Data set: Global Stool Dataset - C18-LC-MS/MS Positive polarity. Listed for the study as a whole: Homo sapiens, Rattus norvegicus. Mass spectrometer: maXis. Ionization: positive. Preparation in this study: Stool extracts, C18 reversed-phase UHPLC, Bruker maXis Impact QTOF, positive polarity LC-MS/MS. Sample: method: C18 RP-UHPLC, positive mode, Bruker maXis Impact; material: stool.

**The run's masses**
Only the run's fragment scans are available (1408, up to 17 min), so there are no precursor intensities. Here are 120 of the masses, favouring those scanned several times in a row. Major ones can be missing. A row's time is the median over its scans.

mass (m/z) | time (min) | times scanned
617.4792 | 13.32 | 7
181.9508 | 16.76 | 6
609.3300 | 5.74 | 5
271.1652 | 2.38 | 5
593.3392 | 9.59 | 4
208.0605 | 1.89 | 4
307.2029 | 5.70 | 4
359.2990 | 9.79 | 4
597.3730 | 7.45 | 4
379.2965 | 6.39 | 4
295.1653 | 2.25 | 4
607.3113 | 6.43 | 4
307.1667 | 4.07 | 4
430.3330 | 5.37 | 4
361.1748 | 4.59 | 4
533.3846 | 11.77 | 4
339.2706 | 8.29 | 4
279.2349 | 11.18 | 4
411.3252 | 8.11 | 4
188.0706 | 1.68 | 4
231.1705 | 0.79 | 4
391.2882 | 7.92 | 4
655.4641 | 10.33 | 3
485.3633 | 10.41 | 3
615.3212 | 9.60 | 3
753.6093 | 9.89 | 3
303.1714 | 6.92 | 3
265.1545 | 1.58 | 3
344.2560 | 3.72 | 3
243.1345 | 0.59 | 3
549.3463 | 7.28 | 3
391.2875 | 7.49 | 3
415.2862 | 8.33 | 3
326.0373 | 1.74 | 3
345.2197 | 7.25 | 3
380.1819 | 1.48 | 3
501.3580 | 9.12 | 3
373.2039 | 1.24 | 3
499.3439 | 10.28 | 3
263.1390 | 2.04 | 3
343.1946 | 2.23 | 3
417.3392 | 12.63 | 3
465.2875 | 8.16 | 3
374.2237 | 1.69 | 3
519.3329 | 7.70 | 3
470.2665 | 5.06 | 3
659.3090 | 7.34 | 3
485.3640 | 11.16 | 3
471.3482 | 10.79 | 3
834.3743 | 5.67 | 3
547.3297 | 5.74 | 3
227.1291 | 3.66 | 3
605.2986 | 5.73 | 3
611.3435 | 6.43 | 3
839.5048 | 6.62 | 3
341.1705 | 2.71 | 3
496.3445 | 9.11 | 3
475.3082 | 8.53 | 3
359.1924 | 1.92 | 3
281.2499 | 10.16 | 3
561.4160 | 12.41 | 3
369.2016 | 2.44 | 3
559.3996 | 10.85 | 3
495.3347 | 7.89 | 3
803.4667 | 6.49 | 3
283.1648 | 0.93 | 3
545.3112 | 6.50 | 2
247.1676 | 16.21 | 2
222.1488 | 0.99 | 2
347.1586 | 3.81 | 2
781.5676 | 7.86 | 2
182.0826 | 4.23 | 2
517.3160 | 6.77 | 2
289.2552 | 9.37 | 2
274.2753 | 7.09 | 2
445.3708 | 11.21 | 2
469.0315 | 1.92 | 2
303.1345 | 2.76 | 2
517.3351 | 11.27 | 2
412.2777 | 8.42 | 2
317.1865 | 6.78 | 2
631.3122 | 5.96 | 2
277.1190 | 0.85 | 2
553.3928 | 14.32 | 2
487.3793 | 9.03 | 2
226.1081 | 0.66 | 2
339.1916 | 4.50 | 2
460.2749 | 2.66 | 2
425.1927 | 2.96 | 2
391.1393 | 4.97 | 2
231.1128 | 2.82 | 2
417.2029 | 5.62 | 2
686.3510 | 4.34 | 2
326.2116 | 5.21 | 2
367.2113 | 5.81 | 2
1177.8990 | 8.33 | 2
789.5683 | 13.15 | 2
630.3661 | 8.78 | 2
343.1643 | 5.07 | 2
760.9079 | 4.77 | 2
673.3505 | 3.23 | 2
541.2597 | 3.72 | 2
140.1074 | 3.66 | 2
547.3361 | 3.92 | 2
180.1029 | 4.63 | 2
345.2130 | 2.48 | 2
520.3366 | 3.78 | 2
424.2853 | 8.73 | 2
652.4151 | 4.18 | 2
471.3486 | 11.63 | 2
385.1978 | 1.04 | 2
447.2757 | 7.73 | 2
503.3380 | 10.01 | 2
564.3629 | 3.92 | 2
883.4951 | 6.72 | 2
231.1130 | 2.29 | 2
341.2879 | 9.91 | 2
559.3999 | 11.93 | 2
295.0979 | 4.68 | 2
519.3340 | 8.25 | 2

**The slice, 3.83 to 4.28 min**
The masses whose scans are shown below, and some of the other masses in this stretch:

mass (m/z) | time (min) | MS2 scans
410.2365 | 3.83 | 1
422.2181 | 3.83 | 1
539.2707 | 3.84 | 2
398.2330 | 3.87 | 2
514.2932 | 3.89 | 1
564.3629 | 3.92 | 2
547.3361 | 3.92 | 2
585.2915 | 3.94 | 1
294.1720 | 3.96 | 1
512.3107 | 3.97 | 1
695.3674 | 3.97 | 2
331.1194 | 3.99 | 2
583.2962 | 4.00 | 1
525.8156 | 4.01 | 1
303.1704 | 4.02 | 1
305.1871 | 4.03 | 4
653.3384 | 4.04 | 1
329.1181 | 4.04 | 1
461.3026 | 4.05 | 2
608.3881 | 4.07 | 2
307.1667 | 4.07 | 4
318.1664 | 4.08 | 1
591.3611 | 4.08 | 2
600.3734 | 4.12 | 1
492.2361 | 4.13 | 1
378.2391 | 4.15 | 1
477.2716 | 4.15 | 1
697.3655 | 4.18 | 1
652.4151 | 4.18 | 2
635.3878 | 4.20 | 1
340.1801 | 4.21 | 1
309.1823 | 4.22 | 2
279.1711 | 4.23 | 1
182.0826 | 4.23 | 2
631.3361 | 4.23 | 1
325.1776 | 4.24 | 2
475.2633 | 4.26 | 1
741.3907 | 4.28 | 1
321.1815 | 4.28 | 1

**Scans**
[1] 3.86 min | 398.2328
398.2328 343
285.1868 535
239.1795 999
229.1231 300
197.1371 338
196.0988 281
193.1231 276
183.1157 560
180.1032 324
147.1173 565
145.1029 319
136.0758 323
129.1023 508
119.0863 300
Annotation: Unassigned.

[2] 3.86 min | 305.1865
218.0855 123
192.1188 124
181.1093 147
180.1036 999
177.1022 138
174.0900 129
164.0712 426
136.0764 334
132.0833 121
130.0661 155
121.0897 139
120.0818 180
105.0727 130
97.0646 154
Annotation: Candidate ion formulas, none certain: C17H25N2O3+, score 0.71. If right, neutral C17H24N2O3, [M+H]+. Under C17H25N2O3+: assigned product ions: 177.1022 C10H13N2O+, 164.0712 C9H10NO2+, 136.0764 C8H10NO+, 132.0833 C9H10N+, 130.0661 C9H8N+, 120.0818 C8H10N+, 97.0646 C6H9O+.

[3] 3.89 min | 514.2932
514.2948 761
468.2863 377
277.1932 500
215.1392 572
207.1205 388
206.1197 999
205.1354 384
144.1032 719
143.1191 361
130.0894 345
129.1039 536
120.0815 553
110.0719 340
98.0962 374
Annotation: Candidate ion formulas, none certain: C28H40N3O6+, score 0.13. Precursor loses CH2O2 to 468.2863. Small ions: 98.0962 C6H12N+.

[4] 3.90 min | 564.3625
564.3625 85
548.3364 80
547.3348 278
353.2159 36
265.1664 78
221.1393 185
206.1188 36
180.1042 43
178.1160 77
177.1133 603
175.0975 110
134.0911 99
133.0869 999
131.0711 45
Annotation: Likely dodecaethylene glycol, OCCOCCOCCOCCOCCOCCOCCOCCOCCOCCOCCOCCO (C24H50O13, [M+NH4]+). Class: Organooxygen compounds.
Structure candidates for C24H50O13 [M+NH4]+, most likely first: dodecaethylene glycol, OCCOCCOCCOCCOCCOCCOCCOCCOCCOCCOCCOCCO 0.80 | something else 0.20
Peak formulas, by exact mass: 564.3625 C24H54NO13+ precursor | 547.3348 C24H51O13+ loss of NH3 | 265.1664 C12H25O6+ from *CCOCCOCCOCCOCCOCCO | 221.1393 C10H21O5+ from *CCOCCOCCOCCOCCO | 177.1133 C8H17O4+ from *CCOCCOCCOCCO | 175.0975 C8H15O4+ | 133.0869 C6H13O3+ from *CCOCCOCCO | 131.0711 C6H11O3+

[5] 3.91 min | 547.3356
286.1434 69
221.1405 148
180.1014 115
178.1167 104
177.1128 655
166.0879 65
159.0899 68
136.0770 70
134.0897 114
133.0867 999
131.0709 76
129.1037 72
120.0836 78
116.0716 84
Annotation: Comes out with scan 4, and the two masses fit one molecule, C24H50O13, as [M+NH4]+ there and [M+H]+ here. Likely dodecaethylene glycol, OCCOCCOCCOCCOCCOCCOCCOCCOCCOCCOCCOCCO (C24H50O13, [M+H]+).
Structure candidates for C24H50O13 [M+H]+, most likely first: dodecaethylene glycol, OCCOCCOCCOCCOCCOCCOCCOCCOCCOCCOCCOCCO 0.82 | something else 0.18
Peak formulas, by exact mass: 221.1405 C10H21O5+ from *CCOCCOCCOCCOCCO | 177.1128 C8H17O4+ from *CCOCCOCCOCCO | 133.0867 C6H13O3+ from *CCOCCOCCO | 131.0709 C6H11O3+

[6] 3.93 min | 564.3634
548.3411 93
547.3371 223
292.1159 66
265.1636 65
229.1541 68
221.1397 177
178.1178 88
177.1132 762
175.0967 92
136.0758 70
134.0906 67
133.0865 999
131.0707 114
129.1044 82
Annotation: Likely dodecaethylene glycol, OCCOCCOCCOCCOCCOCCOCCOCCOCCOCCOCCOCCO (C24H50O13, [M+NH4]+). Class: Organooxygen compounds.
Structure candidates for C24H50O13 [M+NH4]+, most likely first: dodecaethylene glycol, OCCOCCOCCOCCOCCOCCOCCOCCOCCOCCOCCOCCO 0.78 | something else 0.22
Peak formulas, by exact mass: 547.3371 C24H51O13+ loss of NH3 | 265.1636 C12H25O6+ from *CCOCCOCCOCCOCCOCCO | 221.1397 C10H21O5+ from *CCOCCOCCOCCOCCO | 177.1132 C8H17O4+ from *CCOCCOCCOCCO | 175.0967 C8H15O4+ | 133.0865 C6H13O3+ from *CCOCCOCCO | 131.0707 C6H11O3+

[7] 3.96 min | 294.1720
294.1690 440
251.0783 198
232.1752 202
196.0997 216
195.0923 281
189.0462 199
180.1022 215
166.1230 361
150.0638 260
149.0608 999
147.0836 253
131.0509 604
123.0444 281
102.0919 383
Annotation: Tentative composition C16H24NO4+.
Peak formulas, by exact mass: 294.1690 C16H24NO4+ precursor | 196.0997 C10H14NO3+ loss of C6H10O | 166.1230 C10H16NO+ | 149.0608 C9H9O2+ | 131.0509 C9H7O+ | 123.0444 C7H7O2+ | 102.0919 C5H12NO+

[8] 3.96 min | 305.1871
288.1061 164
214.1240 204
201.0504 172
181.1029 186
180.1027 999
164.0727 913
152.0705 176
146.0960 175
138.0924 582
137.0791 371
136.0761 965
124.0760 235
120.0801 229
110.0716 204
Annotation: Candidate ion formulas, none certain: C17H25N2O3+, score 0.41. Precursor loses C3H9NO2 to 214.1240.

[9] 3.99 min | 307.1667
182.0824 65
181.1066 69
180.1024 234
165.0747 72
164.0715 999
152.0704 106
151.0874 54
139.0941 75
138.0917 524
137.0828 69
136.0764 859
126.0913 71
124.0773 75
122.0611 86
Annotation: The ion is C16H23N2O4+.
Peak formulas, by exact mass: 182.0824 C9H12NO3+ | 164.0715 C9H10NO2+ | 152.0704 C8H10NO2+ | 151.0874 C8H11N2O+ | 138.0917 C8H12NO+ | 137.0828 C5H13O4+ | 136.0764 C8H10NO+ | 126.0913 C7H12NO+ | 124.0773 C7H10NO+ | 122.0611 C7H8NO+

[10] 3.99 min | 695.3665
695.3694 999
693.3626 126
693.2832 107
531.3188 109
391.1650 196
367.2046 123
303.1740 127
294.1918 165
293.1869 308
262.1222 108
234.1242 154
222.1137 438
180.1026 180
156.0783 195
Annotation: Ion C37H51N4O9+, likely [M+H]+ of C37H50N4O9; structure open. This scan alone may not settle the call.
Structure candidates for C37H50N4O9 [M+H]+, most likely first: NCCCN(CCCCN(CCCNC(=O)CCc1ccc(O)c(O)c1)C(=O)CCc1ccc(O)c(O)c1)C(=O)CCc1ccc(O)c(O)c1 0.17 | O=C(CCc1ccc(O)c(O)c1)NCCCNCCCCN(CCCNC(=O)CCc1ccc(O)c(O)c1)C(=O)CCc1ccc(O)c(O)c1 (in silico) 0.17 | something else 0.66
Peak formulas, by exact mass: 294.1918 C13H28NO6+ | 234.1242 C12H16N3O2+ | 222.1137 C12H16NO3+ | 156.0783 C6H10N3O2+

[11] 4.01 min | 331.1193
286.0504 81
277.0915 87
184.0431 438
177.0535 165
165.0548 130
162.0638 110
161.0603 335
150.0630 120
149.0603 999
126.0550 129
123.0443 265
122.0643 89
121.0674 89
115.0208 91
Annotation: Candidate ion formulas, none certain: C9H24N4O5PS+, score 0.13.

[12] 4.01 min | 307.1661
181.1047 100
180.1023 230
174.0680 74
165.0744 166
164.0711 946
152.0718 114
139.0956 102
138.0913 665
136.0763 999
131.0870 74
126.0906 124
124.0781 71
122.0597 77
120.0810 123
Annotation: The ion is C16H23N2O4+. This scan alone may not settle the call.
Peak formulas, by exact mass: 164.0711 C9H10NO2+ | 152.0718 C8H10NO2+ | 138.0913 C8H12NO+ | 136.0763 C8H10NO+ | 131.0870 C10H11+ | 126.0906 C7H12NO+ | 124.0781 C7H10NO+ | 122.0597 C7H8NO+ | 120.0810 C8H10N+

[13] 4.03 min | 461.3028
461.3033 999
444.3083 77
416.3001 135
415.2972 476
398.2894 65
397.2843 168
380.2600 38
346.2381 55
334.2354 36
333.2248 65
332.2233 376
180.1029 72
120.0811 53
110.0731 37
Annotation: Candidate ion formulas, none certain: C21H41N4O7+, score 0.14. Precursor loses CH2O2 to 415.2972, CH2O2 + H2O to 397.2843.

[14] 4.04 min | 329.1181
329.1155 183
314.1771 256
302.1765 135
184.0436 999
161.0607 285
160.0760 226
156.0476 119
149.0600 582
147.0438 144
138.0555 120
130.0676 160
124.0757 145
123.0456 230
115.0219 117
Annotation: Candidate ion formulas, none certain: C14H21N2O5S+, score 0.10.

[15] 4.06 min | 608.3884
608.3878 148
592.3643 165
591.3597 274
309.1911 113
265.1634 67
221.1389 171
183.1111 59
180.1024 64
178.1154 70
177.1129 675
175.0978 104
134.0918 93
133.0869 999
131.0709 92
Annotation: Likely HO-PEG13-OH, OCCOCCOCCOCCOCCOCCOCCOCCOCCOCCOCCOCCOCCO (C26H54O14, [M+NH4]+). Class: Organooxygen compounds.
Structure candidates for C26H54O14 [M+NH4]+, most likely first: HO-PEG13-OH, OCCOCCOCCOCCOCCOCCOCCOCCOCCOCCOCCOCCOCCO 0.71 | something else 0.29
Peak formulas, by exact mass: 608.3878 C26H58NO14+ precursor | 592.3643 C25H54NO14+ loss of CH4 | 591.3597 C26H55O14+ loss of NH3 | 309.1911 C14H29O7+ from *CCOCCOCCOCCOCCOCCOCCO | 221.1389 C10H21O5+ from *CCOCCOCCOCCOCCO | 177.1129 C8H17O4+ from *CCOCCOCCOCCO | 175.0978 C8H15O4+ | 133.0869 C6H13O3+ from *CCOCCOCCO | 131.0709 C6H11O3+

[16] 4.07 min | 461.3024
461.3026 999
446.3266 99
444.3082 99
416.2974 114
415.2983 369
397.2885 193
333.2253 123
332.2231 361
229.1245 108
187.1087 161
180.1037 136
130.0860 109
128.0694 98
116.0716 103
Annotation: Precursor loses CH2O2 to 415.2983, CH2O2 + H2O to 397.2885. Small ions: 116.0716 C5H10NO2+.

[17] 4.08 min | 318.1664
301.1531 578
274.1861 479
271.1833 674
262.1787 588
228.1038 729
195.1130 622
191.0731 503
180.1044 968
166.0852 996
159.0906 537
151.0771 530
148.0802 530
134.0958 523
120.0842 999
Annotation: Tentative composition C13H24N3O6+. This spectrum alone may not be enough to confirm it.
Peak formulas, by exact mass: 262.1787 C11H24N3O4+ loss of C2O2 | 195.1130 C10H15N2O2+ | 191.0731 C11H11O3+ | 151.0771 C9H11O2+ | 134.0958 C9H12N+

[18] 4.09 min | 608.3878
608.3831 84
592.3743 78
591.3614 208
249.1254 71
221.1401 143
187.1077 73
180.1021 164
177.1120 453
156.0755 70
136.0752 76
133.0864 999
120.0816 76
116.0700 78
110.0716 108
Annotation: C26H54O14, seen as [M+NH4]+; assigned to HO-PEG13-OH, OCCOCCOCCOCCOCCOCCOCCOCCOCCOCCOCCOCCOCCO. Class: Organooxygen compounds.
Structure candidates for C26H54O14 [M+NH4]+, most likely first: HO-PEG13-OH, OCCOCCOCCOCCOCCOCCOCCOCCOCCOCCOCCOCCOCCO 1.00 | something else 0.00
Peak formulas, by exact mass: 608.3831 C26H58NO14+ precursor | 591.3614 C26H55O14+ loss of NH3 | 221.1401 C10H21O5+ from *CCOCCOCCOCCOCCO | 177.1120 C8H17O4+ from *CCOCCOCCOCCO | 133.0864 C6H13O3+ from *CCOCCOCCO

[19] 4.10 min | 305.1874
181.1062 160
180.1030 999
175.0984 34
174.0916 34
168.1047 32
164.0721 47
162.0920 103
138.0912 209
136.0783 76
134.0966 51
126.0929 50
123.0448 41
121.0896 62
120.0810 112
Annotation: Candidate ion formulas, none certain: C17H25N2O3+, score 0.50. If right, neutral C17H24N2O3, [M+H]+. Under C17H25N2O3+: fragments: 164.0721 C9H10NO2+, 162.0920 C10H12NO+, 138.0912 C8H12NO+, 136.0783 C8H10NO+, 134.0966 C9H12N+, 126.0929 C7H12NO+, 123.0448 C7H7O2+, 120.0810 C8H10N+.

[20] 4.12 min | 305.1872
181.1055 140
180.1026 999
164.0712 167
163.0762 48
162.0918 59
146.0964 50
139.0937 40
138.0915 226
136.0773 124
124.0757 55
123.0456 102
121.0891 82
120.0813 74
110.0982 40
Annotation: Candidate ion formulas, none certain: C17H25N2O3+, score 0.45.

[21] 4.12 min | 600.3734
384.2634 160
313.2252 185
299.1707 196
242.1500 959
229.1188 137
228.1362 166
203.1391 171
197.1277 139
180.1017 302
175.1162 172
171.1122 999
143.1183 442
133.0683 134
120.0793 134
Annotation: Ion C27H50N7O8+, likely [M+H]+ of C27H49N7O8; structure open. This scan alone may not settle the call.
Peak formulas, by exact mass: 313.2252 C15H29N4O3+ | 228.1362 C10H18N3O3+ | 203.1391 C9H19N2O3+ | 143.1183 C7H15N2O+

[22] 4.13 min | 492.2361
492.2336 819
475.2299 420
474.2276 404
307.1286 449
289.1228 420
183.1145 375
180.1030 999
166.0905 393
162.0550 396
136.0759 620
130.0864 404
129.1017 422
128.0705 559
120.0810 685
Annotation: Candidate ion formulas, none certain: C28H34N3O3S+, score 0.16. Precursor loses H2O to 474.2276.

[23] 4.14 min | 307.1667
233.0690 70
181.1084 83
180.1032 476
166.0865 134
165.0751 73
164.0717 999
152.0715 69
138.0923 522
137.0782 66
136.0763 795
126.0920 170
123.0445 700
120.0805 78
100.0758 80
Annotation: Tentative composition C16H23N2O4+.
Peak formulas, by exact mass: 166.0865 C9H12NO2+ | 164.0717 C9H10NO2+ | 152.0715 C8H10NO2+ | 138.0923 C8H12NO+ | 136.0763 C8H10NO+ | 126.0920 C7H12NO+ | 123.0445 C7H7O2+ | 120.0805 C8H10N+ | 100.0758 C5H10NO+

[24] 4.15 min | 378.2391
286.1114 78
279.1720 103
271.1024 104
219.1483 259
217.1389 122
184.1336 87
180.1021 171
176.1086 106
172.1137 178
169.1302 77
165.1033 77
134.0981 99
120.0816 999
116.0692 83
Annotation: Tentative composition C20H32N3O4+.
Structure candidates for C20H31N3O4 [M+H]+, most likely first: Phe-Val-Ile, CCC(C)C(NC(=O)C(NC(=O)C(N)Cc1ccccc1)C(C)C)C(=O)O 0.19 | Phe-Ile-Val, CCC(C)C(NC(=O)C(N)Cc1ccccc1)C(=O)NC(C(=O)O)C(C)C 0.06 | Phe-Val-Leu, CC(C)CC(NC(=O)C(NC(=O)C(N)Cc1ccccc1)C(C)C)C(=O)O 0.04 | Val-Phe-Ile, CCC(C)C(NC(=O)C(Cc1ccccc1)NC(=O)C(N)C(C)C)C(=O)O 0.04 | something else 0.67
Peak formulas, by exact mass: 279.1720 C15H23N2O3+ loss of C5H9NO | 184.1336 C10H18NO2+ | 176.1086 C11H14NO+ | 172.1137 C12H14N+ | 165.1033 C9H13N2O+ | 134.0981 C9H12N+ | 120.0816 C8H10N+

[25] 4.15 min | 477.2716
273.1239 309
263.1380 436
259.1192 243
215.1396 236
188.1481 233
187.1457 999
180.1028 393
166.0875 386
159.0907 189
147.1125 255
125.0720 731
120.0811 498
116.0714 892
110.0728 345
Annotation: Small ions: 116.0714 C5H10NO2+.

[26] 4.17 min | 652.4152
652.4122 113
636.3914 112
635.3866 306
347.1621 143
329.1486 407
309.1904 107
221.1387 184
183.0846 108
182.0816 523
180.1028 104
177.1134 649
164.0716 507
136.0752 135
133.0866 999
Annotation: Tentative composition C28H62NO15+.
Peak formulas, by exact mass: 652.4122 C28H62NO15+ precursor | 635.3866 C28H59O15+ loss of NH3 | 329.1486 C12H25O10+ | 221.1387 C10H21O5+ | 182.0816 C9H12NO3+ | 177.1134 C8H17O4+ | 164.0716 C9H10NO2+ | 133.0866 C6H13O3+

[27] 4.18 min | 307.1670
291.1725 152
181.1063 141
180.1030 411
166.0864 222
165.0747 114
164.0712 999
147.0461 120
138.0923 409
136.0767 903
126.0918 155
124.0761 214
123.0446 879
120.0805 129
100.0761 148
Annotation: Tentative composition C16H23N2O4+. This scan alone may not settle the call.
Peak formulas, by exact mass: 166.0864 C9H12NO2+ | 164.0712 C9H10NO2+ | 147.0461 C9H7O2+ | 138.0923 C8H12NO+ | 136.0767 C8H10NO+ | 126.0918 C7H12NO+ | 124.0761 C7H10NO+ | 123.0446 C7H7O2+ | 120.0805 C8H10N+ | 100.0761 C5H10NO+

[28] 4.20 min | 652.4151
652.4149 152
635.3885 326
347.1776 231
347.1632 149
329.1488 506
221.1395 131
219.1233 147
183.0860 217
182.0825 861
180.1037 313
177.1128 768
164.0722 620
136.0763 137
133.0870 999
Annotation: Tentative composition C28H62NO15+. Class: Organooxygen compounds.
Peak formulas, by exact mass: 652.4149 C28H62NO15+ precursor | 635.3885 C28H59O15+ loss of NH3 | 347.1632 C23H23O3+ | 221.1395 C10H21O5+ | 219.1233 C10H19O5+ | 182.0825 C9H12NO3+ | 177.1128 C8H17O4+ | 164.0722 C9H10NO2+ | 133.0870 C6H13O3+

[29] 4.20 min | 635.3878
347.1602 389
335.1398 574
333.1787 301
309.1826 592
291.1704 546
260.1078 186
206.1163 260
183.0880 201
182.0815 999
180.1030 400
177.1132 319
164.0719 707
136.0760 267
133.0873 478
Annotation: Tentative composition C28H59O15+. This ion alone may not settle the call.

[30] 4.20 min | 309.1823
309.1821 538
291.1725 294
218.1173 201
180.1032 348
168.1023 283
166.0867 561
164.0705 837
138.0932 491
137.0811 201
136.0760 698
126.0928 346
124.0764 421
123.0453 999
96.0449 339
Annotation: Tentative composition C16H25N2O4+.
Peak formulas, by exact mass: 309.1821 C16H25N2O4+ precursor | 291.1725 C16H23N2O3+ loss of H2O | 218.1173 C13H16NO2+ loss of C3H9NO2 | 168.1023 C9H14NO2+ | 166.0867 C9H12NO2+ | 164.0705 C9H10NO2+ | 138.0932 C8H12NO+ | 136.0760 C8H10NO+ | 126.0928 C7H12NO+ | 124.0764 C7H10NO+ | 123.0453 C7H7O2+ | 96.0449 C5H6NO+

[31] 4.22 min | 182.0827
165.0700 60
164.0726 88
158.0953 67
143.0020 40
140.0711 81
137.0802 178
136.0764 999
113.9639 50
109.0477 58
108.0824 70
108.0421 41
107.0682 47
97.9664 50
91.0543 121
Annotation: Ion C9H12NO3+, likely [M+H]+ of C9H11NO3; structure open.
Peak formulas, by exact mass: 164.0726 C9H10NO2+ loss of H2O | 140.0711 C7H10NO2+ loss of C2H2O | 136.0764 C8H10NO+ loss of CH2O2 | 108.0824 C7H10N+ loss of C2H2O3 | 91.0543 C7H7+ loss of C2H5NO3

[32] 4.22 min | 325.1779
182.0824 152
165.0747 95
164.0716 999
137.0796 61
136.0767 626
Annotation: Tentative composition C16H25N2O5+. This spectrum alone may not be enough to confirm it.
Peak formulas, by exact mass: 182.0824 C9H12NO3+ | 164.0716 C9H10NO2+ | 136.0767 C8H10NO+

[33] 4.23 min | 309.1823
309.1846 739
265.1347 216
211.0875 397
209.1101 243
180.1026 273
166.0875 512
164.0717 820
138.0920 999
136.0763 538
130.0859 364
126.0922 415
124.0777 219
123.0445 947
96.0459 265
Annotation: Tentative composition C16H25N2O4+.
Peak formulas, by exact mass: 309.1846 C16H25N2O4+ precursor | 211.0875 C13H11N2O+ | 209.1101 C14H13N2+ | 166.0875 C9H12NO2+ | 164.0717 C9H10NO2+ | 138.0920 C8H12NO+ | 136.0763 C8H10NO+ | 130.0859 C6H12NO2+ | 126.0922 C7H12NO+ | 124.0777 C7H10NO+ | 123.0445 C7H7O2+ | 96.0459 C5H6NO+

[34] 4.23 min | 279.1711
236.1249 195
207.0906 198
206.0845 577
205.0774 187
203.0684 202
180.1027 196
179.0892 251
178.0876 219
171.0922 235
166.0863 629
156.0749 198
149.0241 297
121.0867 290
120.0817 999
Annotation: Candidate ion formulas, none certain: C15H23N2O3+, score 0.16.

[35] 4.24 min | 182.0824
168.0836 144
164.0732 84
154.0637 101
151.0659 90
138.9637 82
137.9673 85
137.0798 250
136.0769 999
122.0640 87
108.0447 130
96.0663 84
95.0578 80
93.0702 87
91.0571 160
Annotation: Ion C9H12NO3+, likely [M+H]+ of C9H11NO3; structure open.
Peak formulas, by exact mass: 164.0732 C9H10NO2+ loss of H2O | 136.0769 C8H10NO+ loss of CH2O2 | 108.0447 C6H6NO+ loss of C3H6O2 | 93.0702 C7H9+ loss of C2H3NO3

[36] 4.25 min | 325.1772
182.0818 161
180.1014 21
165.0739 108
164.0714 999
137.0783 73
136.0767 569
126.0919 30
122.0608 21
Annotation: Tentative composition C16H25N2O5+. This spectrum alone may not be enough to confirm it.
Peak formulas, by exact mass: 182.0818 C9H12NO3+ | 164.0714 C9H10NO2+ | 136.0767 C8H10NO+

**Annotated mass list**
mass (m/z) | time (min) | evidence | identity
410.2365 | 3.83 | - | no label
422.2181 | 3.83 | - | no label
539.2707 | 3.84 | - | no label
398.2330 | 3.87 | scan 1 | no label
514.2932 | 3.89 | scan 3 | no label
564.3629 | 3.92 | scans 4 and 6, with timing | probably [M+NH4]+ of the molecule that gives 547.3361 (likely dodecaethylene glycol), usually a lab contaminant
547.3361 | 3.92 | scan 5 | likely dodecaethylene glycol, C24H50O13 [M+H]+, usually a lab contaminant
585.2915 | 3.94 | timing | probably [M+K]+ of the molecule that gives 547.3361 (likely dodecaethylene glycol), usually a lab contaminant
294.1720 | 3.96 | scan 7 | tentatively C16H24NO4+
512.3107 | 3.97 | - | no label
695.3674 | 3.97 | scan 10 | probably C37H50N4O9 [M+H]+
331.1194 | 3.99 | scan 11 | no label
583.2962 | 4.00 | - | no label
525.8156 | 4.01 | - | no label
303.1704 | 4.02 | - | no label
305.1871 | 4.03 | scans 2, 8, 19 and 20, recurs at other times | no label (perhaps background, or a peak's tail)
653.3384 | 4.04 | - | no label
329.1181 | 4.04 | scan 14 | no label
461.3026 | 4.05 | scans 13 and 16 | no label
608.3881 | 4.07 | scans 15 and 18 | likely HO-PEG13-OH, C26H54O14 [M+NH4]+, usually a lab contaminant
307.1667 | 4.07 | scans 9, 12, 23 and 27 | C16H23N2O4+
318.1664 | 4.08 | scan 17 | tentatively C13H24N3O6+
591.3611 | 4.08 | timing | probably [M+H]+ of the molecule that gives 608.3881 (likely HO-PEG13-OH), usually a lab contaminant
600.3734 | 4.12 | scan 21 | probably C27H49N7O8 [M+H]+
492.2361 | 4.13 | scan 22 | no label
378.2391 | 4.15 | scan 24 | tentatively C20H32N3O4+
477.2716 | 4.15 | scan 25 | no label
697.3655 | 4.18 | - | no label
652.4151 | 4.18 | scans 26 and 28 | tentatively C28H62NO15+, in a PEG-type series, so probably a contaminant
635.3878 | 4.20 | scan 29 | tentatively C28H59O15+, in a PEG-type series, so probably a contaminant
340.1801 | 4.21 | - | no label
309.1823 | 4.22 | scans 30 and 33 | tentatively C16H25N2O4+
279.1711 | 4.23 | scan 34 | no label
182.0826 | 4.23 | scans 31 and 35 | probably C9H11NO3 [M+H]+
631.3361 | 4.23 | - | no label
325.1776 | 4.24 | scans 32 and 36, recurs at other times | tentatively C16H25N2O5+ (perhaps background, or a peak's tail)
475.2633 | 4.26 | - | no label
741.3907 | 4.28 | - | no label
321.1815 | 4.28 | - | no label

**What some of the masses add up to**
- At 3.92 min, 3 masses probably come from one molecule, likely dodecaethylene glycol (C24H50O13), usually a lab contaminant: 547.3361 [M+H]+, 564.3629 [M+NH4]+ and 585.2915 [M+K]+.
- At 4.07 min, 2 masses probably come from one molecule, likely HO-PEG13-OH (C26H54O14), usually a lab contaminant: 608.3881 [M+NH4]+ and 591.3611 [M+H]+.